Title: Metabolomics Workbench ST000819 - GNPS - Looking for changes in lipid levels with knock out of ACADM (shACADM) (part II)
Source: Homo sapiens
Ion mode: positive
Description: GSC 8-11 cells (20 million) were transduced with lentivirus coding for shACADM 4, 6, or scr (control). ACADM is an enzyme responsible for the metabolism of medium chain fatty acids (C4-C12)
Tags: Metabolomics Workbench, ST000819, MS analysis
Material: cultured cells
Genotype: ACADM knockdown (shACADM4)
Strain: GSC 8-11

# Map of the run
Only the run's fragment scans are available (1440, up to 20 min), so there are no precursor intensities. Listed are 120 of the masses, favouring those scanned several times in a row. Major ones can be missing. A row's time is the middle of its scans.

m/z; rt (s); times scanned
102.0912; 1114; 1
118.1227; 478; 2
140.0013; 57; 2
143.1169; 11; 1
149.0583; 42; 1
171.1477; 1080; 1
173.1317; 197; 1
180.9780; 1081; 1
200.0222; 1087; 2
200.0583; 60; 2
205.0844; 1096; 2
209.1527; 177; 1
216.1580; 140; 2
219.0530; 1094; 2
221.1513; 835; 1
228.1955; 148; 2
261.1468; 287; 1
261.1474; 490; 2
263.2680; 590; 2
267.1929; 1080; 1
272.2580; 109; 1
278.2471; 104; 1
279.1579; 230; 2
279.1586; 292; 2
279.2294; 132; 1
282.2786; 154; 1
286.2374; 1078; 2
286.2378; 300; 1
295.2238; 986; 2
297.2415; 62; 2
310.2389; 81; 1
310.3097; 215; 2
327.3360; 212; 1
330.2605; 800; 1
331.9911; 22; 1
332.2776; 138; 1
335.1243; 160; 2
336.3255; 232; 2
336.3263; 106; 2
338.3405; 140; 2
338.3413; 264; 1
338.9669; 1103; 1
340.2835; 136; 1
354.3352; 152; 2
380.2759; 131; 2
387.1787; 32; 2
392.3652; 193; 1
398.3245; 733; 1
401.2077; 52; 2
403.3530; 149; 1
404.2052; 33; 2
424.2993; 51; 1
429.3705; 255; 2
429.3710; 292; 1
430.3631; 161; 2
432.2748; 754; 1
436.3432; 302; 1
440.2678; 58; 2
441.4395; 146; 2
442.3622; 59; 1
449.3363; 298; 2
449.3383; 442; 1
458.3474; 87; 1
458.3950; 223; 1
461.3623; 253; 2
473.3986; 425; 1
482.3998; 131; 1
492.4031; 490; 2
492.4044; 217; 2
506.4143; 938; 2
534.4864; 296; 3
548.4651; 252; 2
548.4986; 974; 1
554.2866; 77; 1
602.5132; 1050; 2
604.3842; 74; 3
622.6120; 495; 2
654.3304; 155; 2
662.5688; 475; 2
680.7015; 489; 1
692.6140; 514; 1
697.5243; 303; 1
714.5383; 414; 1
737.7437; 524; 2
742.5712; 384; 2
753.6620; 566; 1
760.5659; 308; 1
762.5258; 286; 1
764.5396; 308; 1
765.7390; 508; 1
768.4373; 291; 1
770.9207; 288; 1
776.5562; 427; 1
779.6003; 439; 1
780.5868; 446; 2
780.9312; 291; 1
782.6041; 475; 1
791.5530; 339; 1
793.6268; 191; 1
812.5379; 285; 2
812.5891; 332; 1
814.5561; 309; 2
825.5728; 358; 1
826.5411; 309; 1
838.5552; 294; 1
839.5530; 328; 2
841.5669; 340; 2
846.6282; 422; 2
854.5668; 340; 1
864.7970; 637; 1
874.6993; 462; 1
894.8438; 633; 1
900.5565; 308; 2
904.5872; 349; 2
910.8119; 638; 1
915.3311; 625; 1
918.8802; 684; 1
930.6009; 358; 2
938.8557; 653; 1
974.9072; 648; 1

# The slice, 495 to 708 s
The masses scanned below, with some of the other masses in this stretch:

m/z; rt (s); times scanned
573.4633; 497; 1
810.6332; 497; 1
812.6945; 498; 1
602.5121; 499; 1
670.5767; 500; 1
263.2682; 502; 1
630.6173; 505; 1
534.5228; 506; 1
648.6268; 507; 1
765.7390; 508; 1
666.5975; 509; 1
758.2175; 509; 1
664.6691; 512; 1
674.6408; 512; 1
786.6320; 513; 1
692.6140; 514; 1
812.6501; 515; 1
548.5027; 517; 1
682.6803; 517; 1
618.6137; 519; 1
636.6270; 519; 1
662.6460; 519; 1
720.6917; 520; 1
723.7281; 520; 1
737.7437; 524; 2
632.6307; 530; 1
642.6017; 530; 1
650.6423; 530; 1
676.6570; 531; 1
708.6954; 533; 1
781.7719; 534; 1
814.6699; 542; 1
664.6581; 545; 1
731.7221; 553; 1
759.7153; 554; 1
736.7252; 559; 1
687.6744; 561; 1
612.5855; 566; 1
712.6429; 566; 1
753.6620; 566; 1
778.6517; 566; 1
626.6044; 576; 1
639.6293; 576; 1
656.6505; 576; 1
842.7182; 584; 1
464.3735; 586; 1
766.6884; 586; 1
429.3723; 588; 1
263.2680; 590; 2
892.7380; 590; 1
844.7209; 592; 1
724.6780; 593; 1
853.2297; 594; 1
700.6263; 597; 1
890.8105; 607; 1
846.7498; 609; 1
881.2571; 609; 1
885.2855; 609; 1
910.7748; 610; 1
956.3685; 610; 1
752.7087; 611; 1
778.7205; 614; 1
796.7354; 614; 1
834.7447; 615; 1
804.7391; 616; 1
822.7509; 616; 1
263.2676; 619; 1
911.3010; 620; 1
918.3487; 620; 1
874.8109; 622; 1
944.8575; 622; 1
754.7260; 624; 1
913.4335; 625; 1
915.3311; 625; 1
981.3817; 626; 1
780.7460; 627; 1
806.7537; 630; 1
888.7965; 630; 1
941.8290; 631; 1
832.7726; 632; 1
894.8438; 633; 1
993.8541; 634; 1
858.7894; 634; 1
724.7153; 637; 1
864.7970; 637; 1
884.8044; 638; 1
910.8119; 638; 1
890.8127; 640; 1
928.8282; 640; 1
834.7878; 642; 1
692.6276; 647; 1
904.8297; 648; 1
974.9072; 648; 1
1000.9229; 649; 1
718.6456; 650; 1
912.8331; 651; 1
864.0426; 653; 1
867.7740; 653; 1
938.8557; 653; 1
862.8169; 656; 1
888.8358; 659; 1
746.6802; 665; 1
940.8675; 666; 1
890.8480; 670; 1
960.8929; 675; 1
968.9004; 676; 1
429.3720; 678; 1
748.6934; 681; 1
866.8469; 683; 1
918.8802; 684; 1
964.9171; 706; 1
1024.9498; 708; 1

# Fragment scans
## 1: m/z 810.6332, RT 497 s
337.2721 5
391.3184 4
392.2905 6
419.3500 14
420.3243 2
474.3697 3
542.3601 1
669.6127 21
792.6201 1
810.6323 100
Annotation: Ion C47H89NO7P+, likely [M+H]+ of C47H88NO7P; structure open.
Assigned peaks: 337.2721 = C21H37O3+; 391.3184 = C25H43O3+; 392.2905 = C20H43NO4P+; 419.3500 = C27H47O3+; 474.3697 = C26H53NO4P+; 542.3601 = C29H53NO6P+; 810.6323 = precursor

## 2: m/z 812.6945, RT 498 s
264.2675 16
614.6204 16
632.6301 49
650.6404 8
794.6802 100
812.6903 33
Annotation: The ion is C48H94NO8+.

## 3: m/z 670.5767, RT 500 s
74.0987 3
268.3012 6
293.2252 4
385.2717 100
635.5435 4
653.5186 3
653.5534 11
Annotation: Ion formula probably C43H76NO4+.
Assigned peaks: 293.2252 = C22H29+; 385.2717 = C25H37O3+; 653.5534 = C43H73O4+

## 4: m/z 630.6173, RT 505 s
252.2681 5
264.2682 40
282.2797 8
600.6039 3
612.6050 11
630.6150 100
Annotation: The ion is C42H80NO2+. Class: Sphingolipids.
Assigned peaks: 252.2681 = C17H34N+; 264.2682 = C18H34N+; 282.2797 = C18H36NO+; 600.6039 = C41H78NO+; 612.6050 = C42H78NO+; 630.6150 = precursor

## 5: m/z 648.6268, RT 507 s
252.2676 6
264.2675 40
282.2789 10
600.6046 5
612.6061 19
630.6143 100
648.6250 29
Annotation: ceramide; Cer 18:1;O2/24:1; C42H81NO3; [M+H]+. Double-bond positions are not determined.
Assigned peaks: 252.2676 = C17H34N+; 264.2675 = C18H34N+; 282.2789 = C18H36NO+; 600.6046 = C41H78NO+; 612.6061 = C42H78NO+; 630.6143 = C42H80NO2+; 648.6250 = precursor

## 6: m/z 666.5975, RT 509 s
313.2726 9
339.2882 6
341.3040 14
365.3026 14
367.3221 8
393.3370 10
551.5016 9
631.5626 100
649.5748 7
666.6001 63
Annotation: Ion C41H80NO5+, likely [M+NH4]+ of C41H76O5; structure open. Class: Glycerolipids.
Assigned peaks: 313.2726 = C19H37O3+; 339.2882 = C21H39O3+; 341.3040 = C21H41O3+; 365.3026 = C23H41O3+; 367.3221 = C23H43O3+; 393.3370 = C25H45O3+; 551.5016 = C35H67O4+; 631.5626 = C41H75O4+; 649.5748 = C41H77O5+; 666.6001 = precursor

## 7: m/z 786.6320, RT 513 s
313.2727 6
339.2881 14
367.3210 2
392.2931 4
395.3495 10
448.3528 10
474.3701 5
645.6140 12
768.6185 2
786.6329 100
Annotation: The ion is C45H89NO7P+. Class: Glycerophospholipids.
Assigned peaks: 313.2727 = C19H37O3+; 339.2881 = C21H39O3+; 367.3210 = C23H43O3+; 395.3495 = C25H47O3+; 448.3528 = C24H51NO4P+; 474.3701 = C26H53NO4P+; 645.6140 = C43H81O3+; 786.6329 = precursor

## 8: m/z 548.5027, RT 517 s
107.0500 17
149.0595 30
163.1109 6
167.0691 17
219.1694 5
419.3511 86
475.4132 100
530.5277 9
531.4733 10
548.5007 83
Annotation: [M+NH4]+ of C35H62O3; probably Irganox 1076, CCCCCCCCCCCCCCCCCCOC(=O)CCc1cc(C(C)(C)C)c(O)c(C(C)(C)C)c1 or a near isomer. Class: Fatty Acyls.
Assigned peaks: 149.0595 = C9H9O2+; 163.1109 = C11H15O+; 167.0691 = C9H11O3+; 419.3511 = C27H47O3+; 475.4132 = C31H55O3+; 531.4733 = C35H63O3+; 548.5007 = precursor
Chance of each structure for C35H62O3 [M+NH4]+: 39% Irganox 1076, CCCCCCCCCCCCCCCCCCOC(=O)CCc1cc(C(C)(C)C)c(O)c(C(C)(C)C)c1; 3% octadecyl 3-(2,3-ditert-butyl-4-hydroxyphenyl)propanoate, CCCCCCCCCCCCCCCCCCOC(=O)CCc1ccc(O)c(C(C)(C)C)c1C(C)(C)C; 58% not listed

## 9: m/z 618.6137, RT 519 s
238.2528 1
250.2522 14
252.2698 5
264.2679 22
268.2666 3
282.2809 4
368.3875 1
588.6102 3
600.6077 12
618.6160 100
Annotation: The ion is C41H80NO2+. Class: Sphingolipids.
Assigned peaks: 238.2528 = C16H32N+; 250.2522 = C17H32N+; 252.2698 = C17H34N+; 264.2679 = C18H34N+; 368.3875 = C24H50NO+; 588.6102 = C40H78NO+; 600.6077 = C41H78NO+; 618.6160 = precursor

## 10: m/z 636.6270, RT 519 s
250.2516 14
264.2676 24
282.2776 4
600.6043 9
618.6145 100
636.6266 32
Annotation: The ion is C41H82NO3+.
Assigned peaks: 250.2516 = C17H32N+; 264.2676 = C18H34N+; 600.6043 = C41H78NO+; 618.6145 = C41H80NO2+; 636.6266 = precursor

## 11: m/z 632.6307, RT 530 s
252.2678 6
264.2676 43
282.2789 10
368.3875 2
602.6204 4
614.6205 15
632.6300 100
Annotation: The ion is C42H82NO2+.
Assigned peaks: 252.2678 = C17H34N+; 264.2676 = C18H34N+; 282.2789 = C18H36NO+; 368.3875 = C24H50NO+; 602.6204 = C41H80NO+; 614.6205 = C42H80NO+; 632.6300 = precursor

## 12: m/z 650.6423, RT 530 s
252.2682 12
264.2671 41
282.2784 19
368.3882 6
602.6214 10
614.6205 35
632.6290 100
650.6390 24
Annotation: The fragments point to ceramide: Cer 18:1;O2/24:0, C42H83NO3, [M+H]+. Double-bond positions are not determined.
Assigned peaks: 252.2682 = C17H34N+; 264.2671 = C18H34N+; 282.2784 = C18H36NO+; 368.3882 = C24H50NO+; 602.6214 = C41H80NO+; 614.6205 = C42H80NO+; 632.6290 = C42H82NO2+; 650.6390 = precursor

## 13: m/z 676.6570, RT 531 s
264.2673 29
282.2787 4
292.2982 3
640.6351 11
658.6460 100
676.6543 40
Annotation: The ion is C44H86NO3+.
Assigned peaks: 264.2673 = C18H34N+; 282.2787 = C18H36NO+; 640.6351 = C44H82NO+; 658.6460 = C44H84NO2+; 676.6543 = precursor

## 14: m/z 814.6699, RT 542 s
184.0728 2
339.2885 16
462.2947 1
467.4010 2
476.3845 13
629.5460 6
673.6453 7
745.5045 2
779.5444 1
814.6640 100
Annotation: The ion is C47H93NO7P+. Class: Glycerophospholipids.
Assigned peaks: 184.0728 = C5H15NO4P+; 339.2885 = C21H39O3+; 462.2947 = C23H45NO6P+; 476.3845 = C26H55NO4P+; 673.6453 = C45H85O3+; 814.6640 = precursor

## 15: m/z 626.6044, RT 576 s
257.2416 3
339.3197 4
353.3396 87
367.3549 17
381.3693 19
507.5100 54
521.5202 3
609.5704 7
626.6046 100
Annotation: Tentative formulas, best first: C39H80NO4+ 0.78. The first would be C39H76O4 as [M+NH4]+. Assuming C39H80NO4+: assigned product ions: 507.5100 C34H67O2+, 367.3549 C24H47O2+, 353.3396 C23H45O2+.

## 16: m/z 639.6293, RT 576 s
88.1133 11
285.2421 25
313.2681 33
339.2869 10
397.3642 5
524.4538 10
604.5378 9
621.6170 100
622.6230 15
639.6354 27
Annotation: Ion formula probably C41H83O4+. A better scan would help confirm this.
Assigned peaks: 285.2421 = C17H33O3+; 339.2869 = C21H39O3+; 621.6170 = C41H81O3+

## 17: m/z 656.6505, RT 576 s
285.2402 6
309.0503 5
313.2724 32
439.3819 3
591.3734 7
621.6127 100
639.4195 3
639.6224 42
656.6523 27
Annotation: Losses from the precursor: NH3 to 639.6224, H2O + NH3 to 621.6127.

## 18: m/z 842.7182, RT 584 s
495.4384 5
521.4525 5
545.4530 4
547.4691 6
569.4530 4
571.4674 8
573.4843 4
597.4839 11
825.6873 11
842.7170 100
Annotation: The ion is C53H96NO6+.
Assigned peaks: 495.4384 = C31H59O4+; 521.4525 = C33H61O4+; 545.4530 = C35H61O4+; 547.4691 = C35H63O4+; 569.4530 = C37H61O4+; 573.4843 = C37H65O4+; 597.4839 = C39H65O4+; 842.7170 = precursor

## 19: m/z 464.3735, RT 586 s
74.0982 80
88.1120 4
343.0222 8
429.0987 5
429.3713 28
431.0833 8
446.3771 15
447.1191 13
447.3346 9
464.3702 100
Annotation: Ion formula probably C28H50NO4+. A better scan would help confirm this.

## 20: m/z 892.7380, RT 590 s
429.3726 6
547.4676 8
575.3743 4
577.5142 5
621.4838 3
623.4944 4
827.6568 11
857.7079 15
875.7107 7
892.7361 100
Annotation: Level 3: TG 54:8 | C57H94O6 | [M+NH4]+. Sum composition; the individual chains are not resolved.
Assigned peaks: 429.3726 = C29H49O2+; 621.4838 = C41H65O4+; 875.7107 = C57H95O6+; 892.7361 = precursor

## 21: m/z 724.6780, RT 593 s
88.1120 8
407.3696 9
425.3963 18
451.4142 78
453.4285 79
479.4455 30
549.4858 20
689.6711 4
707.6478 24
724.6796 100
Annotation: Tentative formulas, best first: C45H90NO5+ 0.86. Assuming C45H90NO5+: assigned ions: 479.4455 C31H59O3+, 453.4285 C29H57O3+, 451.4142 C29H55O3+, 425.3963 C27H53O3+.

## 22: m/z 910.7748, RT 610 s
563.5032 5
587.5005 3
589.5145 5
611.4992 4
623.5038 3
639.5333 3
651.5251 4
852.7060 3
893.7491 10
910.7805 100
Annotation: Ion formula probably C58H102NO6+. What was isolated is the M+2 isotope of that ion.

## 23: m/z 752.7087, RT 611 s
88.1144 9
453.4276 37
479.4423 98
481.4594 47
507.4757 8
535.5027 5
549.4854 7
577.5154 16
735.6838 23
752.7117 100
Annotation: The ion is C47H94NO5+.
Assigned peaks: 453.4276 = C29H57O3+; 479.4423 = C31H59O3+; 481.4594 = C31H61O3+; 507.4757 = C33H63O3+; 735.6838 = C47H91O5+; 752.7117 = precursor

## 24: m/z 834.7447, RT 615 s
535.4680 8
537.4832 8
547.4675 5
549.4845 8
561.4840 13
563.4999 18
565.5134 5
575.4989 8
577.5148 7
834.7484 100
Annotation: Ion C52H100NO6+, likely [M+NH4]+ of C52H96O6; structure open. Class: Glycerolipids.
Assigned peaks: 535.4680 = C34H63O4+; 549.4845 = C35H65O4+; 561.4840 = C36H65O4+; 563.4999 = C36H67O4+; 575.4989 = C37H67O4+; 577.5148 = C37H69O4+; 834.7484 = precursor

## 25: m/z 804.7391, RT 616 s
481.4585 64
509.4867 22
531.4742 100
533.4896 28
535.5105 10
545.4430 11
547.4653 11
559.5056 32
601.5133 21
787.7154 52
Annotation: Ion C51H98NO5+, likely [M+NH4]+ of C51H94O5; structure open.
Assigned peaks: 481.4585 = C31H61O3+; 531.4742 = C35H63O3+; 533.4896 = C35H65O3+; 535.5105 = C35H67O3+; 559.5056 = C37H67O3+; 787.7154 = C51H95O5+

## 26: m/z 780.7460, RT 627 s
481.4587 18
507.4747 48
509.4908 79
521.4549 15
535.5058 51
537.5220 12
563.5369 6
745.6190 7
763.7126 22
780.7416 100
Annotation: The ion is C49H98NO5+. Class: Glycerolipids.
Assigned peaks: 481.4587 = C31H61O3+; 507.4747 = C33H63O3+; 509.4908 = C33H65O3+; 535.5058 = C35H67O3+; 537.5220 = C35H69O3+; 563.5369 = C37H71O3+; 763.7126 = C49H95O5+; 780.7416 = precursor

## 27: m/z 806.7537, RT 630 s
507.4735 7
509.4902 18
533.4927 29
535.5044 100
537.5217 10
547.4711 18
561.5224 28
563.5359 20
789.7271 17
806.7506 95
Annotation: Level 3: C51H96O5 | [M+NH4]+ | TG O-48:2 or isomer.
Assigned peaks: 535.5044 = C35H67O3+; 561.5224 = C37H69O3+; 563.5359 = C37H71O3+; 806.7506 = precursor

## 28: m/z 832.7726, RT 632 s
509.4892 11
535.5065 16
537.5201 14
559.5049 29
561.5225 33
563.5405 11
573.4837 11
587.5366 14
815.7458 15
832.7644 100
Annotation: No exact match. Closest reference: TG 50:3 ([M+NH4]+ 846.7545), shifted by -13.9793 (+H2 -O). 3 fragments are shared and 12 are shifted. That gives C53H98O5 ([M+NH4]+). The scaffold is a hypothesis.
Assigned peaks: 509.4892 = C33H65O3+; 535.5065 = C35H67O3+; 537.5201 = C35H69O3+; 559.5049 = C37H67O3+; 561.5225 = C37H69O3+; 563.5405 = C37H71O3+; 587.5366 = C39H71O3+; 815.7458 = C53H99O5+; 832.7644 = precursor

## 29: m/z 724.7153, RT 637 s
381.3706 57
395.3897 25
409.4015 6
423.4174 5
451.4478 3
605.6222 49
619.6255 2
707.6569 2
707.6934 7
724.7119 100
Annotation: Losses from the precursor: NH3 to 707.6934. Tentative formulas, best first: C46H94NO4+ 0.85. Assuming C46H94NO4+: fragment formulas: 707.6934 C46H91O4+, 605.6222 C41H81O2+, 451.4478 C30H59O2+, 423.4174 C28H55O2+, 409.4015 C27H53O2+, 395.3897 C26H51O2+, 381.3706 C25H49O2+.

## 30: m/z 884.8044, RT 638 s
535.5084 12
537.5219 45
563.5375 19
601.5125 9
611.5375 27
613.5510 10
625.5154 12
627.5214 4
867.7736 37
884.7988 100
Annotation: Ion C57H106NO5+, likely [M+NH4]+ of C57H102O5; structure open.
Assigned peaks: 535.5084 = C35H67O3+; 537.5219 = C35H69O3+; 563.5375 = C37H71O3+; 611.5375 = C41H71O3+; 613.5510 = C41H73O3+; 867.7736 = C57H103O5+; 884.7988 = precursor

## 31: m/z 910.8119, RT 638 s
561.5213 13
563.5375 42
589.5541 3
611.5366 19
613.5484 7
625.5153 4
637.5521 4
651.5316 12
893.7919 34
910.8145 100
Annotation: Ion formula probably C59H108NO5+.
Assigned peaks: 561.5213 = C37H69O3+; 563.5375 = C37H71O3+; 589.5541 = C39H73O3+; 611.5366 = C41H71O3+; 625.5153 = C41H69O4+; 637.5521 = C43H73O3+; 893.7919 = C59H105O5+; 910.8145 = precursor

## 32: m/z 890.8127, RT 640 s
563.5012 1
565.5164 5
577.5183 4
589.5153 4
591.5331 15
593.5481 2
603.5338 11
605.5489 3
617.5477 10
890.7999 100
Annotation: Lipid: TG 53:2 (C56H104O6, [M+NH4]+). Sum composition; the individual chains are not resolved.
Assigned peaks: 563.5012 = C36H67O4+; 565.5164 = C36H69O4+; 577.5183 = C37H69O4+; 589.5153 = C38H69O4+; 591.5331 = C38H71O4+; 593.5481 = C38H73O4+; 603.5338 = C39H71O4+; 605.5489 = C39H73O4+; 617.5477 = C40H73O4+

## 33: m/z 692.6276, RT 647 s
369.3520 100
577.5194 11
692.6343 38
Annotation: cholesteryl ester; CE 20:3; C47H78O2; [M+NH4]+. Double-bond position and branching are not determined.
Assigned peaks: 369.3520 = C27H45+; 577.5194 = C40H67NO+•; 692.6343 = precursor

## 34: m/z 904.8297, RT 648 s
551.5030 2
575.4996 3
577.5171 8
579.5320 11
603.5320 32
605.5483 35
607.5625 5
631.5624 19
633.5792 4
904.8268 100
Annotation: [M+NH4]+ of TG 54:2, C57H106O6 (rule-based lipid annotation).
Assigned peaks: 551.5030 = C35H67O4+; 575.4996 = C37H67O4+; 577.5171 = C37H69O4+; 579.5320 = C37H71O4+; 603.5320 = C39H71O4+; 605.5483 = C39H73O4+; 607.5625 = C39H75O4+; 631.5624 = C41H75O4+; 633.5792 = C41H77O4+; 904.8268 = precursor

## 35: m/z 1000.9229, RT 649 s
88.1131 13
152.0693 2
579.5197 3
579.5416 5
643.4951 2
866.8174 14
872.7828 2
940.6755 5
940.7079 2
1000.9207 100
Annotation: Ion formula probably C64H122NO6+.

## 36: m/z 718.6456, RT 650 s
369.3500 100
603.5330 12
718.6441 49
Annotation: CE 22:4, C49H80O2, [M+NH4]+; cholesteryl ester by its class-specific fragments. Double-bond position and branching are not determined.
Assigned peaks: 369.3500 = C27H45+; 603.5330 = C42H69NO+•; 718.6441 = precursor

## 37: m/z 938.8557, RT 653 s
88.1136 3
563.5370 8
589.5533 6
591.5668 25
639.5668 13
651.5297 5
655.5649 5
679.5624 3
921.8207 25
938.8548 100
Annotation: Ion C61H112NO5+, likely [M+NH4]+ of C61H108O5; structure open.
Assigned peaks: 563.5370 = C37H71O3+; 589.5533 = C39H73O3+; 591.5668 = C39H75O3+; 639.5668 = C43H75O3+; 655.5649 = C43H75O4+; 921.8207 = C61H109O5+; 938.8548 = precursor

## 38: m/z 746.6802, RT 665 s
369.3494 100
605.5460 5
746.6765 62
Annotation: Lipid: CE 24:4 (C51H84O2, [M+NH4]+). The chain is known only by its carbons and double bonds.
Assigned peaks: 369.3494 = C27H45+; 746.6765 = precursor

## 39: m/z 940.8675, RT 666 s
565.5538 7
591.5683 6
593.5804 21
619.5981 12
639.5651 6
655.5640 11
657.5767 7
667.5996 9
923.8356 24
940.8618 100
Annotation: Ion C61H114NO5+, likely [M+NH4]+ of C61H110O5; structure open. Class: Glycerolipids.
Assigned peaks: 565.5538 = C37H73O3+; 591.5683 = C39H75O3+; 619.5981 = C41H79O3+; 655.5640 = C43H75O4+; 657.5767 = C43H77O4+; 667.5996 = C45H79O3+; 923.8356 = C61H111O5+; 940.8618 = precursor

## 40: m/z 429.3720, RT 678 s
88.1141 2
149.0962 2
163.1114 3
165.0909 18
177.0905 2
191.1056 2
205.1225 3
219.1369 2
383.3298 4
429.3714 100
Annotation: The ion is best explained as C29H49O2+.
Assigned peaks: 149.0962 = C10H13O+; 163.1114 = C11H15O+; 165.0909 = C10H13O2+; 177.0905 = C11H13O2+; 191.1056 = C12H15O2+; 205.1225 = C13H17O2+; 219.1369 = C14H19O2+; 383.3298 = C27H43O+; 429.3714 = precursor

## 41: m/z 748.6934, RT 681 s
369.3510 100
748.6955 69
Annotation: CE 24:3, C51H86O2, [M+NH4]+; cholesteryl ester by its class-specific fragments. The chain is known only by its carbons and double bonds.
Assigned peaks: 369.3510 = C27H45+; 748.6955 = precursor

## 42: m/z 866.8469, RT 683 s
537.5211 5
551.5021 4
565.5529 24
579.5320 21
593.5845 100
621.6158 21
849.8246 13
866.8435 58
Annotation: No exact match. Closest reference: TG O-56:1 ([M+NH4]+ 920.9005), shifted by -54.0470 (-C4H6). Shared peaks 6, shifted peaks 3. That gives C55H108O5 ([M+NH4]+). Treat the relationship as a lead only.
Assigned peaks: 565.5529 = C37H73O3+; 593.5845 = C39H77O3+; 621.6158 = C41H81O3+; 866.8435 = precursor

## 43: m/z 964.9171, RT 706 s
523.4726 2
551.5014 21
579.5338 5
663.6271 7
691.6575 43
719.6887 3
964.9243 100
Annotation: Ion formula probably C61H122NO6+.
Assigned peaks: 551.5014 = C35H67O4+; 579.5338 = C37H71O4+; 663.6271 = C43H83O4+; 691.6575 = C45H87O4+; 719.6887 = C47H91O4+; 964.9243 = precursor

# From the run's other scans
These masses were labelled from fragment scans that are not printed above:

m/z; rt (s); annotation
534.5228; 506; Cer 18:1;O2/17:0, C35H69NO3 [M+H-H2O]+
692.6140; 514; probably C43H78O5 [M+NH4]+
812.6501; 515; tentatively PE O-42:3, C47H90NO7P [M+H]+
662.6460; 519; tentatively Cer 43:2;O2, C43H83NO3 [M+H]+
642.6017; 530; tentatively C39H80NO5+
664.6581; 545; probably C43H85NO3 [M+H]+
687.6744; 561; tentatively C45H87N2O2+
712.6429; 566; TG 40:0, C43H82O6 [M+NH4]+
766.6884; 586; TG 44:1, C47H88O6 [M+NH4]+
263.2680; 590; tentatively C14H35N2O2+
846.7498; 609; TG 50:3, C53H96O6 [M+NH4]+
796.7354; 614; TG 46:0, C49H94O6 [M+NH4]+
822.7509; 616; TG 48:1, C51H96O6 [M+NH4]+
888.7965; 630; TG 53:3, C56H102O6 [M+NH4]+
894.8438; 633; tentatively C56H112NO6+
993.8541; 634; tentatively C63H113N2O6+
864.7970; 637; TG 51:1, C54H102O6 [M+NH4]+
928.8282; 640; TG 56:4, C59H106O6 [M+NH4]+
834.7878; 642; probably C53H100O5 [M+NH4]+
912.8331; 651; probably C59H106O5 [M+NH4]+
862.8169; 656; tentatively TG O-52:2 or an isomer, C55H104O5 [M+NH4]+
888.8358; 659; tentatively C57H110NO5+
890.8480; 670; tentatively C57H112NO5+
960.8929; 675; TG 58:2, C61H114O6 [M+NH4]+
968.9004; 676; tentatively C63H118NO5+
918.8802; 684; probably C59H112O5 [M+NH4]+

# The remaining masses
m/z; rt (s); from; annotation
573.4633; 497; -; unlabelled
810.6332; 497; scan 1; probably C47H88NO7P [M+H]+
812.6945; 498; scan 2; probably C48H94NO8+
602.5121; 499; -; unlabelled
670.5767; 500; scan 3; tentatively C43H76NO4+
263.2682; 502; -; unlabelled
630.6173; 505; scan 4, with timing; probably [M+H-H2O]+ of the molecule that gives 648.6268 (Cer 18:1;O2/24:1)
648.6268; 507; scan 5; Cer 18:1;O2/24:1, C42H81NO3 [M+H]+
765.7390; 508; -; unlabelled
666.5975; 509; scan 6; probably C41H76O5 [M+NH4]+
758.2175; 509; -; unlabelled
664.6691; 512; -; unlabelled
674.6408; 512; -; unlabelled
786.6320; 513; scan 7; C45H89NO7P+
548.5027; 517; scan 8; likely Irganox 1076 or an isomer, C35H62O3 [M+NH4]+, usually a lab contaminant
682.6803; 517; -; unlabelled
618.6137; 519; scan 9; C41H80NO2+
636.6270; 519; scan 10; C41H82NO3+
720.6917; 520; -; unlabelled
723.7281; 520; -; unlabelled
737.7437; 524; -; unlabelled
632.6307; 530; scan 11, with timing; probably [M+H-H2O]+ of the molecule that gives 650.6423 (Cer 18:1;O2/24:0)
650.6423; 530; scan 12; Cer 18:1;O2/24:0, C42H83NO3 [M+H]+
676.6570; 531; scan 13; C44H86NO3+
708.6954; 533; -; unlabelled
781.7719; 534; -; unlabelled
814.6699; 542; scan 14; C47H93NO7P+
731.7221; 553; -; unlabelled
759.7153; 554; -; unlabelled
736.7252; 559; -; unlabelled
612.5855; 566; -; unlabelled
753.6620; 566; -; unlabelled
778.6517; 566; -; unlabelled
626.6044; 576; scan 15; unlabelled
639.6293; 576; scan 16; tentatively C41H83O4+
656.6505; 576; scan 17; unlabelled
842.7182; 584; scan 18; C53H96NO6+
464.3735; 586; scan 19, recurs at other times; tentatively C28H50NO4+ (perhaps background, or a peak's tail)
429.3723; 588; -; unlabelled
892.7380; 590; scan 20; TG 54:8, C57H94O6 [M+NH4]+
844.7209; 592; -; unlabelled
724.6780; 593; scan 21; unlabelled
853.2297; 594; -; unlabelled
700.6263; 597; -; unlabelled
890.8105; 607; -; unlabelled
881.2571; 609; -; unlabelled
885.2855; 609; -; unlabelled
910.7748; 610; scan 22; perhaps an isotope peak of C58H102NO6+
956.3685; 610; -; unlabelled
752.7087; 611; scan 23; C47H94NO5+
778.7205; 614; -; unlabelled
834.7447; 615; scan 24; probably C52H96O6 [M+NH4]+
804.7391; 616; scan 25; probably C51H94O5 [M+NH4]+
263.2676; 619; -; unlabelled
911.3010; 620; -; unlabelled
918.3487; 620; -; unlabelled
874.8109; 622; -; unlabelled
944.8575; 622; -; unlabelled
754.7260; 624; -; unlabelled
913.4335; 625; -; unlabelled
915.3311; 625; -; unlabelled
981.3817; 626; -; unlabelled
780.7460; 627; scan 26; C49H98NO5+
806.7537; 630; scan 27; tentatively TG O-48:2 or an isomer, C51H96O5 [M+NH4]+
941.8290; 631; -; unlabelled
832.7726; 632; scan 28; probably C53H98O5 [M+NH4]+
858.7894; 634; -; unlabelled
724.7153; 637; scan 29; unlabelled
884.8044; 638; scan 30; probably C57H102O5 [M+NH4]+
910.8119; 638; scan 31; tentatively C59H108NO5+
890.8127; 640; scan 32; TG 53:2, C56H104O6 [M+NH4]+
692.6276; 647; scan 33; CE 20:3, C47H78O2 [M+NH4]+
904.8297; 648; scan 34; TG 54:2, C57H106O6 [M+NH4]+
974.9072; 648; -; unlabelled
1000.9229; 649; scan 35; tentatively C64H122NO6+
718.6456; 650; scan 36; CE 22:4, C49H80O2 [M+NH4]+
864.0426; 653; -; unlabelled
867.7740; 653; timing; probably [M+Na]+ of the molecule that gives 862.8169 (tentatively TG O-52:2 or an isomer)
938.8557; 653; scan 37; probably C61H108O5 [M+NH4]+
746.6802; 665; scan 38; CE 24:4, C51H84O2 [M+NH4]+
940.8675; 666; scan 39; probably C61H110O5 [M+NH4]+
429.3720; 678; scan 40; C29H49O2+
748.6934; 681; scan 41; CE 24:3, C51H86O2 [M+NH4]+
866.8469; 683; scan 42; probably C55H108O5 [M+NH4]+
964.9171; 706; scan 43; tentatively C61H122NO6+
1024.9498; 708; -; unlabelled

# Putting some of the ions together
- At 507 s, 2 masses probably come from one molecule, Cer 18:1;O2/24:1 (C42H81NO3): 648.6268 [M+H]+ and 630.6173 [M+H-H2O]+.
- At 530 s, 2 masses probably come from one molecule, Cer 18:1;O2/24:0 (C42H83NO3): 650.6423 [M+H]+ and 632.6307 [M+H-H2O]+.
- At 656 s, 2 masses probably come from one molecule, tentatively TG O-52:2 or an isomer (C55H104O5): 862.8169 [M+NH4]+ and 867.7740 [M+Na]+.